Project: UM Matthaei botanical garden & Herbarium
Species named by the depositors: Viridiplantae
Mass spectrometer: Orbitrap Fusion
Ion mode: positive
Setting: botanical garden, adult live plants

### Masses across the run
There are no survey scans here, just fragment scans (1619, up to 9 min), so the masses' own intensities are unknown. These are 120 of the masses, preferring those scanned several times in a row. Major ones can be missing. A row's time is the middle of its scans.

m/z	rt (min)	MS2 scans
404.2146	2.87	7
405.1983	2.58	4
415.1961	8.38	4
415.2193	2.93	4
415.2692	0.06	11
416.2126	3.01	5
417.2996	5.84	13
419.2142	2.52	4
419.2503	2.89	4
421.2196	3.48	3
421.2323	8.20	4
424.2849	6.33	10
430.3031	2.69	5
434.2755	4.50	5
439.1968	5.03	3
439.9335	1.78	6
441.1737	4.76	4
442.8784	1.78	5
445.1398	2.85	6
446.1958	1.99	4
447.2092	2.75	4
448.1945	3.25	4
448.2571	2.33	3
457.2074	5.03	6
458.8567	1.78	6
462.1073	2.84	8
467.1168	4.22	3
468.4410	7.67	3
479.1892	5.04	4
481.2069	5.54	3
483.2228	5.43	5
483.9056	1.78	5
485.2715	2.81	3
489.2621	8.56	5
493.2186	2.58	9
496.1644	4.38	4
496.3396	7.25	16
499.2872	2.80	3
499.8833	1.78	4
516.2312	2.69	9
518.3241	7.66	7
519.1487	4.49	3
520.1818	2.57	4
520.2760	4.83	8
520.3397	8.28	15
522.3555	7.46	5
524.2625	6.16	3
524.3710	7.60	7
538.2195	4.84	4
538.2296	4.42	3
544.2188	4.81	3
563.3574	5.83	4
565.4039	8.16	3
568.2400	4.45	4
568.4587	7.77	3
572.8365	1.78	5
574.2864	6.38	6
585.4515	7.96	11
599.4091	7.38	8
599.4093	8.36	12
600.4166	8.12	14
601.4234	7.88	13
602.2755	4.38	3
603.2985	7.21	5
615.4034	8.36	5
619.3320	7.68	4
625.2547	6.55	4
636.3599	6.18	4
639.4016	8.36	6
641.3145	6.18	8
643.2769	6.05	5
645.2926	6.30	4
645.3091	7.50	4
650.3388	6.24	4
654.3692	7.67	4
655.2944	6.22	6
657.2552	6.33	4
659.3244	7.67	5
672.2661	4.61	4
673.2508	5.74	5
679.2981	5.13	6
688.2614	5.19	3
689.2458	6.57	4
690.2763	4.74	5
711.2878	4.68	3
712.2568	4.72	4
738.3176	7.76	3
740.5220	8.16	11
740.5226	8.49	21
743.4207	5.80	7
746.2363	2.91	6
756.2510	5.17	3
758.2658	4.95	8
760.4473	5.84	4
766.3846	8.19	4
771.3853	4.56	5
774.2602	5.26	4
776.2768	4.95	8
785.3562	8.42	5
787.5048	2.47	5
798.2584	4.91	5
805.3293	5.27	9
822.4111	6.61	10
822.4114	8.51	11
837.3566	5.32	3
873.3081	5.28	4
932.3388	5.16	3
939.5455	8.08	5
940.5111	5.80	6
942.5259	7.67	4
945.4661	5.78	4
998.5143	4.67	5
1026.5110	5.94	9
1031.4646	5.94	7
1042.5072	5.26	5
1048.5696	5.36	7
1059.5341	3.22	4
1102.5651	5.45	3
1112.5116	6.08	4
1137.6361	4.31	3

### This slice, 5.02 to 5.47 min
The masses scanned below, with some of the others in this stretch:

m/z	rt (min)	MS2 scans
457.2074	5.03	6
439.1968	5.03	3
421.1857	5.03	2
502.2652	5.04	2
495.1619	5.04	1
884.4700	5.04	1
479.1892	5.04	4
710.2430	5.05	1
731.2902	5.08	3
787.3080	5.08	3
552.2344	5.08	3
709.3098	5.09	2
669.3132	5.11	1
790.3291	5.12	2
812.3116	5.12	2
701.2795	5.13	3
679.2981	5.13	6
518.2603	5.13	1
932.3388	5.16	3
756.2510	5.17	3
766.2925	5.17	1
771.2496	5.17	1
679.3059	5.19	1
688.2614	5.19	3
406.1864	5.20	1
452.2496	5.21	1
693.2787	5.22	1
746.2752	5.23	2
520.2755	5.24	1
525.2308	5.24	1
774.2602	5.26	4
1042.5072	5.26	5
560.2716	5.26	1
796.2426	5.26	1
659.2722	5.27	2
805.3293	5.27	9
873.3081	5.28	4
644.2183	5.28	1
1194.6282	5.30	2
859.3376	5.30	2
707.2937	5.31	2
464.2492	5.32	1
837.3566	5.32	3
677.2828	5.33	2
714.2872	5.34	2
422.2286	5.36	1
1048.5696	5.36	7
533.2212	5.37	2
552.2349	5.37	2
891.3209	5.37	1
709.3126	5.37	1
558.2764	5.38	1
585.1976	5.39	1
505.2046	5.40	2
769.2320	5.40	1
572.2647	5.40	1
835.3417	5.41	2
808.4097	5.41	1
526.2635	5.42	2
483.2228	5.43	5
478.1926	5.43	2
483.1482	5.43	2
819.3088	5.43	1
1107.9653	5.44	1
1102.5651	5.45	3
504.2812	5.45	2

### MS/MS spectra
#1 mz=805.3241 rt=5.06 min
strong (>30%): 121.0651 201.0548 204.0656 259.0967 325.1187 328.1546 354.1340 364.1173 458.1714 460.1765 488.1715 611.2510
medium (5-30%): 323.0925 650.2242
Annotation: Fragments with one fitting formula: 121.0651 C8H9O+.

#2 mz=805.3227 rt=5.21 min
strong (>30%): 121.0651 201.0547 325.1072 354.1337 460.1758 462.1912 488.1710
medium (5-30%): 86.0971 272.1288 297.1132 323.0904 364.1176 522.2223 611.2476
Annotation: Fragments with one fitting formula: 121.0651 C8H9O+, 86.0971 C5H12N+.

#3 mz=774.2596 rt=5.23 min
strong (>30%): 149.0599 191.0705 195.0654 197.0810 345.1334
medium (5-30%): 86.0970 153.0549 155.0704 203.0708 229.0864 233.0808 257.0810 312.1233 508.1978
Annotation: Tentative composition C37H44NO17+.
Assigned peaks:
  149.0599 C9H9O2+
  153.0549 C8H9O3+
  155.0704 C8H11O3+
  191.0705 C11H11O3+
  195.0654 C10H11O4+
  197.0810 C10H13O4+
  203.0708 C12H11O3+
  229.0864 C14H13O3+
  233.0808 C13H13O4+
  257.0810 C15H13O4+
  312.1233 C18H18NO4+
  345.1334 C19H21O6+
  508.1978 C28H30NO8+

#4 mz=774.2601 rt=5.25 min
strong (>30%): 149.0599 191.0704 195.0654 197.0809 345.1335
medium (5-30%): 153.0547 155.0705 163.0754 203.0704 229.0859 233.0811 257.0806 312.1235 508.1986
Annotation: Tentative composition C37H44NO17+.
Assigned peaks:
  149.0599 C9H9O2+
  153.0547 C8H9O3+
  155.0705 C8H11O3+
  163.0754 C10H11O2+
  191.0704 C11H11O3+
  195.0654 C10H11O4+
  197.0809 C10H13O4+
  203.0704 C12H11O3+
  229.0859 C14H13O3+
  233.0811 C13H13O4+
  257.0806 C15H13O4+
  312.1235 C18H18NO4+
  345.1335 C19H21O6+
  508.1986 C28H30NO8+

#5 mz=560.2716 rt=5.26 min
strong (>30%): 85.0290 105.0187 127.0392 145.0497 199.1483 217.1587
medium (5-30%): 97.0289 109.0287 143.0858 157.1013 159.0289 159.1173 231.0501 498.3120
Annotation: Likely formula C26H38O12 ([M+NH4]+, ion C26H42NO12+). Likely class: Prenol lipids.
Assigned peaks:
  85.0290 C4H5O2+
  97.0289 C5H5O2+
  105.0187 C3H5O4+
  109.0287 C6H5O2+
  127.0392 C6H7O3+
  143.0858 C11H11+
  145.0497 C6H9O4+
  157.1013 C12H13+
  159.0289 C6H7O5+
  159.1173 C12H15+
  199.1483 C15H19+
  217.1587 C15H21O+
  231.0501 C9H11O7+

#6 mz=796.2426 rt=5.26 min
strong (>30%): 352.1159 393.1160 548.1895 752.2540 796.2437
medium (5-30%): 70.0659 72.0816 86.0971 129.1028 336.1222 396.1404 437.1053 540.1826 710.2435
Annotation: Tentative composition C37H43NNaO17+. Another ion of the same compound would help confirm this.
Assigned peaks:
  70.0659 C4H8N+
  72.0816 C4H10N+
  86.0971 C5H12N+
  352.1159 C18H19NNaO5+
  393.1160 C17H22NaO9+
  396.1404 C29H18NO+
  437.1053 C18H22NaO11+
  548.1895 C28H31NNaO9+
  710.2435 C34H41NNaO14+ (loss of C3H2O3)
  752.2540 C36H43NNaO15+ (loss of CO2)
  796.2437 precursor

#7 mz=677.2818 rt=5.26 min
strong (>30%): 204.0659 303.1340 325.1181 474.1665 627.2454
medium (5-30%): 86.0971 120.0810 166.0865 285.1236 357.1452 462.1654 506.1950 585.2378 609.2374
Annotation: Likely formula C35H40N4O10 ([M+H]+, ion C35H41N4O10+). Likely class: Tetrapyrroles and derivatives.
Assigned peaks:
  86.0971 C5H12N+
  120.0810 C8H10N+
  166.0865 C9H12NO2+
  204.0659 C11H10NO3+
  285.1236 C16H17N2O3+
  303.1340 C16H19N2O4+
  325.1181 C18H17N2O4+
  357.1452 C19H21N2O5+
  462.1654 C25H24N3O6+
  474.1665 C26H24N3O6+
  609.2374 C34H33N4O7+
  627.2454 C34H35N4O8+

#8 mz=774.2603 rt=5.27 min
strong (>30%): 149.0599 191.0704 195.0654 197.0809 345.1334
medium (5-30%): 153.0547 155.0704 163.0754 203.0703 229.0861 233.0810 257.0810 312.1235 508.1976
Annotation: Tentative composition C37H44NO17+.
Assigned peaks:
  149.0599 C9H9O2+
  153.0547 C8H9O3+
  155.0704 C8H11O3+
  163.0754 C10H11O2+
  191.0704 C11H11O3+
  195.0654 C10H11O4+
  197.0809 C10H13O4+
  203.0703 C12H11O3+
  229.0861 C14H13O3+
  233.0810 C13H13O4+
  257.0810 C15H13O4+
  312.1235 C18H18NO4+
  345.1334 C19H21O6+
  508.1976 C28H30NO8+

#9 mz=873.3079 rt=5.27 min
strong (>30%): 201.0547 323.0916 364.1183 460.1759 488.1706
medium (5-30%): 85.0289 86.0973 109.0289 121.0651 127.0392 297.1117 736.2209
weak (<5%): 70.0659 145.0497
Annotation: Fragments with one fitting formula: 127.0392 C6H7O3+, 121.0651 C8H9O+, 109.0289 C6H5O2+, 86.0973 C5H12N+, 85.0289 C4H5O2+.

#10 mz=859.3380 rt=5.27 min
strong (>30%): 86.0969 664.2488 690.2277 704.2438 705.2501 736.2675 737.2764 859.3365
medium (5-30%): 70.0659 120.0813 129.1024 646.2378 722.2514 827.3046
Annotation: Tentative composition C42H52N4NaO14+. Likely class: Tetrapyrroles and derivatives. Another ion of the same compound would help confirm this.
Assigned peaks:
  70.0659 C4H8N+
  86.0969 C5H12N+
  120.0813 C8H10N+
  129.1024 C6H13N2O+
  705.2501 C36H42NaO13+
  722.2514 C34H41N3NaO13+
  736.2675 C35H43N3NaO13+
  737.2764 C37H46NaO14+
  859.3365 precursor

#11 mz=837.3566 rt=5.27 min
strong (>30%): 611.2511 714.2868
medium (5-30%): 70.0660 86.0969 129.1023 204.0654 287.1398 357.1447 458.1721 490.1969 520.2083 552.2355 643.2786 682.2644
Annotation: Likely formula C42H52N4O14 ([M+H]+, ion C42H53N4O14+). Likely class: Tetrapyrroles and derivatives.
Assigned peaks:
  70.0660 C4H8N+
  86.0969 C5H12N+
  129.1023 C6H13N2O+
  204.0654 C11H10NO3+
  287.1398 C16H19N2O3+
  357.1447 C19H21N2O5+
  458.1721 C26H24N3O5+
  490.1969 C27H28N3O6+
  520.2083 C28H30N3O7+
  552.2355 C29H34N3O8+
  714.2868 C35H44N3O13+

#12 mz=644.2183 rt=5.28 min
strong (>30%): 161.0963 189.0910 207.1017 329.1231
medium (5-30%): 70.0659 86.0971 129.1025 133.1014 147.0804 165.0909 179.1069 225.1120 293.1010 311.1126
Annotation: Tentative composition C28H38NO16+.
Assigned peaks:
  70.0659 C4H8N+
  86.0971 C5H12N+
  133.1014 C10H13+
  147.0804 C10H11O+
  161.0963 C11H13O+
  165.0909 C10H13O2+
  179.1069 C11H15O2+
  189.0910 C12H13O2+
  207.1017 C12H15O3+
  225.1120 C12H17O4+
  311.1126 C15H19O7+
  329.1231 C15H21O8+

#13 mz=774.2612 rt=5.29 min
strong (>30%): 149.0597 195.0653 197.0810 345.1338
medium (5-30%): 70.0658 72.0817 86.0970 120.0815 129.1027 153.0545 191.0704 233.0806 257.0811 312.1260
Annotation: Tentative composition C37H44NO17+.
Assigned peaks:
  149.0597 C9H9O2+
  153.0545 C8H9O3+
  191.0704 C11H11O3+
  195.0653 C10H11O4+
  197.0810 C10H13O4+
  233.0806 C13H13O4+
  257.0811 C15H13O4+
  345.1338 C19H21O6+

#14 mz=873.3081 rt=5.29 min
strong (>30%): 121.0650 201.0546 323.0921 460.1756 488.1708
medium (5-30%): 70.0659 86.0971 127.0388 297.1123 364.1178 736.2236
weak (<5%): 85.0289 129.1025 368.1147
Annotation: Fragments with one fitting formula: 121.0650 C8H9O+, 86.0971 C5H12N+, 70.0659 C4H8N+.

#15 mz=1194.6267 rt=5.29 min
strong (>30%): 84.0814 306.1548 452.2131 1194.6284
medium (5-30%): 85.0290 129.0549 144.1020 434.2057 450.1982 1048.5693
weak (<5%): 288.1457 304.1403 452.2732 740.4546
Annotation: Ion formula C57H96NO25+; adduct and structure open. Another ion of the same compound would help confirm this.
Assigned peaks:
  85.0290 C4H5O2+
  129.0549 C6H9O3+
  288.1457 C13H22NO6+
  304.1403 C13H22NO7+
  306.1548 C13H24NO7+
  450.1982 C19H32NO11+
  452.2131 C19H34NO11+
  1048.5693 C51H86NO21+
  1194.6284 precursor

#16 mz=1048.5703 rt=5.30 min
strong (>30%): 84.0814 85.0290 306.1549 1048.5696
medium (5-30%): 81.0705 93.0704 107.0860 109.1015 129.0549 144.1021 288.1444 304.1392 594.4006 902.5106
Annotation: Tentative composition C51H86NO21+.
Assigned peaks:
  81.0705 C6H9+
  84.0814 C5H10N+
  85.0290 C4H5O2+
  93.0704 C7H9+
  107.0860 C8H11+
  109.1015 C8H13+
  129.0549 C6H9O3+
  144.1021 C7H14NO2+
  288.1444 C13H22NO6+
  304.1392 C13H22NO7+
  306.1549 C13H24NO7+
  594.4006 C33H56NO8+
  902.5106 C45H76NO17+
  1048.5696 precursor

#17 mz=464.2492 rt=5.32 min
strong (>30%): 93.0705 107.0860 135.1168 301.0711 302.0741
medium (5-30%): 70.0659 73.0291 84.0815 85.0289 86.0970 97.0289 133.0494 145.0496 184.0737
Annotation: Ion formula C21H38NO10+; adduct and structure open. Likely class: Prenol lipids. A better scan would help confirm this.
Assigned peaks:
  73.0291 C3H5O2+
  85.0289 C4H5O2+
  93.0705 C7H9+
  97.0289 C5H5O2+
  107.0860 C8H11+
  133.0494 C5H9O4+
  135.1168 C10H15+
  145.0496 C6H9O4+

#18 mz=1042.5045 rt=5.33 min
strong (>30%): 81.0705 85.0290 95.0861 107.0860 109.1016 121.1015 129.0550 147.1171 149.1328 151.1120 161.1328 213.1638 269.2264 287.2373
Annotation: Likely formula C47H76O24 ([M+NH4]+, ion C47H80NO24+). Likely class: Prenol lipids.
Assigned peaks:
  81.0705 C6H9+
  85.0290 C4H5O2+
  95.0861 C7H11+
  107.0860 C8H11+
  109.1016 C8H13+
  121.1015 C9H13+
  129.0550 C6H9O3+
  147.1171 C11H15+
  149.1328 C11H17+
  151.1120 C10H15O+
  161.1328 C12H17+
  213.1638 C16H21+
  269.2264 C20H29+
  287.2373 C20H31O+

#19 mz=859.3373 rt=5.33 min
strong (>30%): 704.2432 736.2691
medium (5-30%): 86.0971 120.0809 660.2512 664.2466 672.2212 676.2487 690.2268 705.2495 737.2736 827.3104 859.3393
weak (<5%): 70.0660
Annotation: Elutes with scan 11, and the two masses fit one molecule, C42H52N4O14, as [M+H]+ there and [M+Na]+ here. That would make the ion C42H52N4NaO14+.
Assigned peaks:
  70.0660 C4H8N+
  86.0971 C5H12N+
  120.0809 C8H10N+
  690.2268 C33H37N3NaO12+
  736.2691 C35H43N3NaO13+
  827.3104 C41H48N4NaO13+ (loss of CH4O)
  859.3393 precursor

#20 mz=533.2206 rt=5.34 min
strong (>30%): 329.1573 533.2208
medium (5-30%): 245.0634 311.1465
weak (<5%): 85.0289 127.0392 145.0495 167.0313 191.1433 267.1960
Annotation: Likely formula C22H38O13 ([M+Na]+, ion C22H38NaO13+).
Assigned peaks:
  85.0289 C4H5O2+
  145.0495 C6H9O4+
  167.0313 C6H8NaO4+
  191.1433 C13H19O+
  245.0634 C8H14NaO7+
  311.1465 C14H24NaO6+
  329.1573 C14H26NaO7+
  533.2208 precursor

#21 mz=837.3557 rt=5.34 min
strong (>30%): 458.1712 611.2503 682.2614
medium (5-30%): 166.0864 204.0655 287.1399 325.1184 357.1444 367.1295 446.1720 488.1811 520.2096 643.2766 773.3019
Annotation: Tentative composition C42H53N4O14+.
Assigned peaks:
  166.0864 C9H12NO2+
  204.0655 C11H10NO3+
  287.1399 C16H19N2O3+
  325.1184 C18H17N2O4+
  357.1444 C19H21N2O5+
  367.1295 C20H19N2O5+
  446.1720 C25H24N3O5+
  458.1712 C26H24N3O5+
  488.1811 C27H26N3O6+
  520.2096 C28H30N3O7+
  682.2614 C34H40N3O12+
  773.3019 C40H45N4O12+

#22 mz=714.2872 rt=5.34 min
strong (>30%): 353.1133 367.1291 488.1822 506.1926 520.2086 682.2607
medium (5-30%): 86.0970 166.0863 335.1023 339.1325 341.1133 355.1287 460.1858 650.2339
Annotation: Likely formula C35H43N3O13 ([M+H]+, ion C35H44N3O13+).
Assigned peaks:
  86.0970 C5H12N+
  166.0863 C9H12NO2+
  335.1023 C19H15N2O4+
  341.1133 C18H17N2O5+
  353.1133 C19H17N2O5+
  355.1287 C19H19N2O5+
  367.1291 C20H19N2O5+
  460.1858 C26H26N3O5+
  488.1822 C27H26N3O6+
  506.1926 C27H28N3O7+
  520.2086 C28H30N3O7+
  650.2339 C33H36N3O11+
  682.2607 C34H40N3O12+ (loss of CH4O)

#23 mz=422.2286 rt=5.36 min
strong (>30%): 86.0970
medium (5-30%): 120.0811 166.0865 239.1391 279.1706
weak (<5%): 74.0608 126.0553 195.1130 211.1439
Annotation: Likely formula C21H31N3O6 ([M+H]+, ion C21H32N3O6+).
Assigned peaks:
  86.0970 C5H12N+
  120.0811 C8H10N+
  166.0865 C9H12NO2+
  239.1391 C12H19N2O3+
  279.1706 C15H23N2O3+
Chance of each structure for C21H31N3O6 [M+H]+:
  CC(=O)NC(C(=O)NC(CC(C)C)C(=O)NC(Cc1ccccc1)C(=O)O)C(C)O (in silico) (21%)
  none of these (79%)

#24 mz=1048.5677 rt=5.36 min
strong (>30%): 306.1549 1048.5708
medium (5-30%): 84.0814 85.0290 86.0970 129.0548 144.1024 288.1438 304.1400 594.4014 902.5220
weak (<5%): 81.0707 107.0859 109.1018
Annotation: Tentative composition C51H86NO21+.
Assigned peaks:
  84.0814 C5H10N+
  85.0290 C4H5O2+
  86.0970 C5H12N+
  107.0859 C8H11+
  129.0548 C6H9O3+
  144.1024 C7H14NO2+
  288.1438 C13H22NO6+
  304.1400 C13H22NO7+
  306.1549 C13H24NO7+
  594.4014 C33H56NO8+
  1048.5708 precursor

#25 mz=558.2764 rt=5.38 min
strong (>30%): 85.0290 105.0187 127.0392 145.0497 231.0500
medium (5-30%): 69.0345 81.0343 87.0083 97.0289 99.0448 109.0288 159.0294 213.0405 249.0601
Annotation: Likely formula C23H40O14 ([M+NH4]+, ion C23H44NO14+).
Assigned peaks:
  69.0345 C4H5O+
  81.0343 C5H5O+
  85.0290 C4H5O2+
  87.0083 C3H3O3+
  97.0289 C5H5O2+
  99.0448 C5H7O2+
  105.0187 C3H5O4+
  109.0288 C6H5O2+
  127.0392 C6H7O3+
  145.0497 C6H9O4+
  159.0294 C6H7O5+
  213.0405 C9H9O6+
  231.0500 C9H11O7+
  249.0601 C9H13O8+

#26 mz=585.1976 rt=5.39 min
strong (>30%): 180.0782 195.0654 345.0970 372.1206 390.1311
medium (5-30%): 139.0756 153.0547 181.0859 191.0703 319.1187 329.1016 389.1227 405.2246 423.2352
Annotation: Likely formula C30H32O12 ([M+H]+, ion C30H33O12+).
Assigned peaks:
  139.0756 C8H11O2+
  153.0547 C8H9O3+
  180.0782 C10H12O3+•
  181.0859 C10H13O3+
  191.0703 C11H11O3+
  195.0654 C10H11O4+
  319.1187 C17H19O6+
  329.1016 C18H17O6+
  345.0970 C18H17O7+
  372.1206 C20H20O7+•
  389.1227 C20H21O8+
  390.1311 C20H22O8+•

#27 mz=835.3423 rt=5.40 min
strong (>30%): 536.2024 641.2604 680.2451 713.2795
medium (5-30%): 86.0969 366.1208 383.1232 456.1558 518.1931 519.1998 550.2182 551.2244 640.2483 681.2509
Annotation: Tentative composition C42H51N4O14+.
Assigned peaks:
  86.0969 C5H12N+
  366.1208 C20H18N2O5+•
  383.1232 C20H19N2O6+
  456.1558 C26H22N3O5+
  518.1931 C28H28N3O7+
  519.1998 C25H31N2O10+
  536.2024 C28H30N3O8+
  550.2182 C29H32N3O8+
  551.2244 C26H35N2O11+
  680.2451 C34H38N3O12+
  713.2795 C37H45O14+

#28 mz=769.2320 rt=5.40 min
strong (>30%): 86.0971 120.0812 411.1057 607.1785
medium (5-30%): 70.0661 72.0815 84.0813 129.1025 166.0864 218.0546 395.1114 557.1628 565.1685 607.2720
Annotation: Losses from the precursor: C6H10O5 to 607.1785. Fragments with one fitting formula: 129.1025 C6H13N2O+, 120.0812 C8H10N+, 86.0971 C5H12N+, 84.0813 C5H10N+, 72.0815 C4H10N+.

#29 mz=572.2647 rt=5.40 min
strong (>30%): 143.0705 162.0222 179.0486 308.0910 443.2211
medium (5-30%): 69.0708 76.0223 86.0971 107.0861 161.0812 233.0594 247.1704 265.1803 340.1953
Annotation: Likely formula C26H41N3O9S ([M+H]+, ion C26H42N3O9S+). Likely class: Carboxylic acids and derivatives.
Assigned peaks:
  69.0708 C5H9+
  76.0223 C2H6NS+
  86.0971 C5H12N+
  107.0861 C8H11+
  143.0705 C7H11O3+
  161.0812 C7H13O4+
  162.0222 C5H8NO3S+
  247.1704 C16H23O2+
  265.1803 C16H25O3+
  340.1953 C18H30NO3S+
  443.2211 C21H35N2O6S+
Chance of each structure for C26H41N3O9S [M+H]+:
  CCCC=CC=CC(CC(=O)CCCCCC(=O)O)SCC(NC(=O)CCC(N)C(=O)O)C(=O)NCC(=O)O (in silico) (14%)
  none of these (86%)

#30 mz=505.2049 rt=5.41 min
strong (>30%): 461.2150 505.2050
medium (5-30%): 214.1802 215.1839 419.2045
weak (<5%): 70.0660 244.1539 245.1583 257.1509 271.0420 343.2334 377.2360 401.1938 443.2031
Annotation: Tentative composition C24H34NaO10+. A better scan would help confirm this.
Assigned peaks:
  257.1509 C15H22NaO2+
  271.0420 C9H12NaO8+
  401.1938 C21H30NaO6+
  419.2045 C21H32NaO7+ (loss of C3H2O3)
  443.2031 C23H32NaO7+ (loss of CH2O3)
  461.2150 C23H34NaO8+ (loss of CO2)
  505.2050 precursor

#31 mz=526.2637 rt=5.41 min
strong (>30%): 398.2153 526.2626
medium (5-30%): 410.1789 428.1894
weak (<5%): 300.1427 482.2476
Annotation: Tentative composition C26H40NO10+. A better scan would help confirm this.

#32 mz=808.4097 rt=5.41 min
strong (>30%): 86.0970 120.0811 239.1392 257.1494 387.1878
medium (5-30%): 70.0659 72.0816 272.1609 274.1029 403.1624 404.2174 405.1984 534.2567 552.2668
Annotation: Ion formula C39H63NNaO15+; adduct and structure open. Another ion of the same compound would help confirm this.
Assigned peaks:
  70.0659 C4H8N+
  72.0816 C4H10N+
  86.0970 C5H12N+
  120.0811 C8H10N+
  387.1878 C15H31O11+
  404.2174 C21H33NaO6+•
  405.1984 C15H33O12+
  534.2567 C24H40NO12+
  552.2668 C24H42NO13+

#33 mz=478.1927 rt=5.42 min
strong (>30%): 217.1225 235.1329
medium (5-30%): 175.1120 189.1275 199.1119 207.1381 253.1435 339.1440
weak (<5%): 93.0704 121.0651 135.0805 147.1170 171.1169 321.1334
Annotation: Tentative composition C20H32NO12+.
Assigned peaks:
  93.0704 C7H9+
  121.0651 C8H9O+
  147.1170 C11H15+
  171.1169 C13H15+
  175.1120 C12H15O+
  189.1275 C13H17O+
  199.1119 C14H15O+
  207.1381 C13H19O2+
  217.1225 C14H17O2+
  235.1329 C14H19O3+
  253.1435 C14H21O4+
  339.1440 C17H23O7+

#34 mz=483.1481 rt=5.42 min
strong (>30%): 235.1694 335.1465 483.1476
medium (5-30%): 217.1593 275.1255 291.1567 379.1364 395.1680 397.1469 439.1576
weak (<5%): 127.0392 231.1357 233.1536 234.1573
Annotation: Tentative composition C20H28NaO12+.
Assigned peaks:
  127.0392 C6H7O3+
  217.1593 C15H21O+
  231.1357 C13H20NaO2+
  233.1536 C15H21O2+
  235.1694 C15H23O2+
  275.1255 C14H20NaO4+
  291.1567 C15H24NaO4+
  335.1465 C16H24NaO6+
  379.1364 C17H24NaO8+
  395.1680 C18H28NaO8+ (loss of C2O4)
  397.1469 C17H26NaO9+ (loss of C3H2O3)
  439.1576 C19H28NaO10+ (loss of CO2)
  483.1476 precursor

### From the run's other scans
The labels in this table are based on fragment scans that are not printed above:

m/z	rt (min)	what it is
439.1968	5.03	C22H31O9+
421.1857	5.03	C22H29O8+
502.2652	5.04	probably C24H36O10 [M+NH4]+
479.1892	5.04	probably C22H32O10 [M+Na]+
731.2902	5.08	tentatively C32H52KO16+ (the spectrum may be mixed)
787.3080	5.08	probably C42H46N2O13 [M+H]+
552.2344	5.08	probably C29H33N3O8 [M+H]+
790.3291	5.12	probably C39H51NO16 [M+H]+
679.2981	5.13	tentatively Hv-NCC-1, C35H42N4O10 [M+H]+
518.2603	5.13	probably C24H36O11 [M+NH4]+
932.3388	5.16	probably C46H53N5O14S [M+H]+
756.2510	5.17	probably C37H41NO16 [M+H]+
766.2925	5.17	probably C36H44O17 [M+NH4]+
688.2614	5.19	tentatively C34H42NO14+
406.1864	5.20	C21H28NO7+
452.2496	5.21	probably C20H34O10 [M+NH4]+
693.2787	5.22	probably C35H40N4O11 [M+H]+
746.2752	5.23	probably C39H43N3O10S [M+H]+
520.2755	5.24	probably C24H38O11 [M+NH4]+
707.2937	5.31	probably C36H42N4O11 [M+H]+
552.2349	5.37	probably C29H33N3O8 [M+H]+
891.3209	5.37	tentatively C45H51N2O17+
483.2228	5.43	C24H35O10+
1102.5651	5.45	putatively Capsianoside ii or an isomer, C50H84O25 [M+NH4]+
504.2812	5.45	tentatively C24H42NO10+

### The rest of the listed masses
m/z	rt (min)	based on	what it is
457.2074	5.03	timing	probably [M+H]+ of the molecule that gives 479.1892 (C22H32O10)
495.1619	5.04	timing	probably [M+K]+ of the molecule that gives 479.1892 (C22H32O10)
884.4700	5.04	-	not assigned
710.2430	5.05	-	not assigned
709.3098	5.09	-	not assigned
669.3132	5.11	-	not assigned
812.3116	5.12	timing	probably [M+Na]+ of the molecule that gives 790.3291 (C39H51NO16)
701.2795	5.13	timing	probably [M+Na]+ of the molecule that gives 679.2981 (tentatively Hv-NCC-1)
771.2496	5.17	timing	probably [M+Na]+ of the molecule that gives 766.2925 (C36H44O17)
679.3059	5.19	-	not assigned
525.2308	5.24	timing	probably [M+Na]+ of the molecule that gives 520.2755 (C24H38O11)
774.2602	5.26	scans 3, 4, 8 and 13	tentatively C37H44NO17+
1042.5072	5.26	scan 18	probably C47H76O24 [M+NH4]+
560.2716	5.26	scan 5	probably C26H38O12 [M+NH4]+
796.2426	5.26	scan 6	tentatively C37H43NNaO17+
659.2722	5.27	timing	probably [M+H-H2O]+ of the molecule that gives 677.2828 (C35H40N4O10)
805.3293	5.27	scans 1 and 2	not assigned
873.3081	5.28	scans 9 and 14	not assigned
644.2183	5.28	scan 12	tentatively C28H38NO16+
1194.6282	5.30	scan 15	probably C57H96NO25+
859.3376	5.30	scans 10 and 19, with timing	probably [M+Na]+ of the molecule that gives 837.3566 (C42H52N4O14)
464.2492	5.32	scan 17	probably C21H38NO10+
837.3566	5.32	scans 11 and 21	probably C42H52N4O14 [M+H]+
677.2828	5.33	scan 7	probably C35H40N4O10 [M+H]+
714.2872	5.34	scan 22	probably C35H43N3O13 [M+H]+
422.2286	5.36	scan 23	probably C21H31N3O6 [M+H]+
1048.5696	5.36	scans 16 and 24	tentatively C51H86NO21+
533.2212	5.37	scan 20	probably C22H38O13 [M+Na]+
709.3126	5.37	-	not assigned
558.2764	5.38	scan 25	probably C23H40O14 [M+NH4]+
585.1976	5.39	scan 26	probably C30H32O12 [M+H]+
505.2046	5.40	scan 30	tentatively C24H34NaO10+
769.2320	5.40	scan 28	not assigned
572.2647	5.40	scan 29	probably C26H41N3O9S [M+H]+
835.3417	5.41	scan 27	tentatively C42H51N4O14+
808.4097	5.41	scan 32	probably C39H63NNaO15+
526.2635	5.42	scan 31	tentatively C26H40NO10+
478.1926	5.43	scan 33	tentatively C20H32NO12+
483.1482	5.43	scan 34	tentatively C20H28NaO12+
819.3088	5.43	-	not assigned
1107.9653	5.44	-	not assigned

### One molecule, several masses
- At 5.04 min, 3 masses probably come from one molecule, C22H32O10: 479.1892 [M+Na]+, 457.2074 [M+H]+ and 495.1619 [M+K]+.
- At 5.12 min, 2 masses probably come from one molecule, C39H51NO16: 790.3291 [M+H]+ and 812.3116 [M+Na]+.
- At 5.13 min, 2 masses probably come from one molecule, tentatively Hv-NCC-1 (C35H42N4O10): 679.2981 [M+H]+ and 701.2795 [M+Na]+.
- At 5.17 min, 2 masses probably come from one molecule, C36H44O17: 766.2925 [M+NH4]+ and 771.2496 [M+Na]+.
- At 5.24 min, 2 masses probably come from one molecule, C24H38O11: 520.2755 [M+NH4]+ and 525.2308 [M+Na]+.
- At 5.32 min, 2 masses probably come from one molecule, C42H52N4O14: 837.3566 [M+H]+ and 859.3376 [M+Na]+.
- At 5.33 min, 2 masses probably come from one molecule, C35H40N4O10: 677.2828 [M+H]+ and 659.2722 [M+H-H2O]+.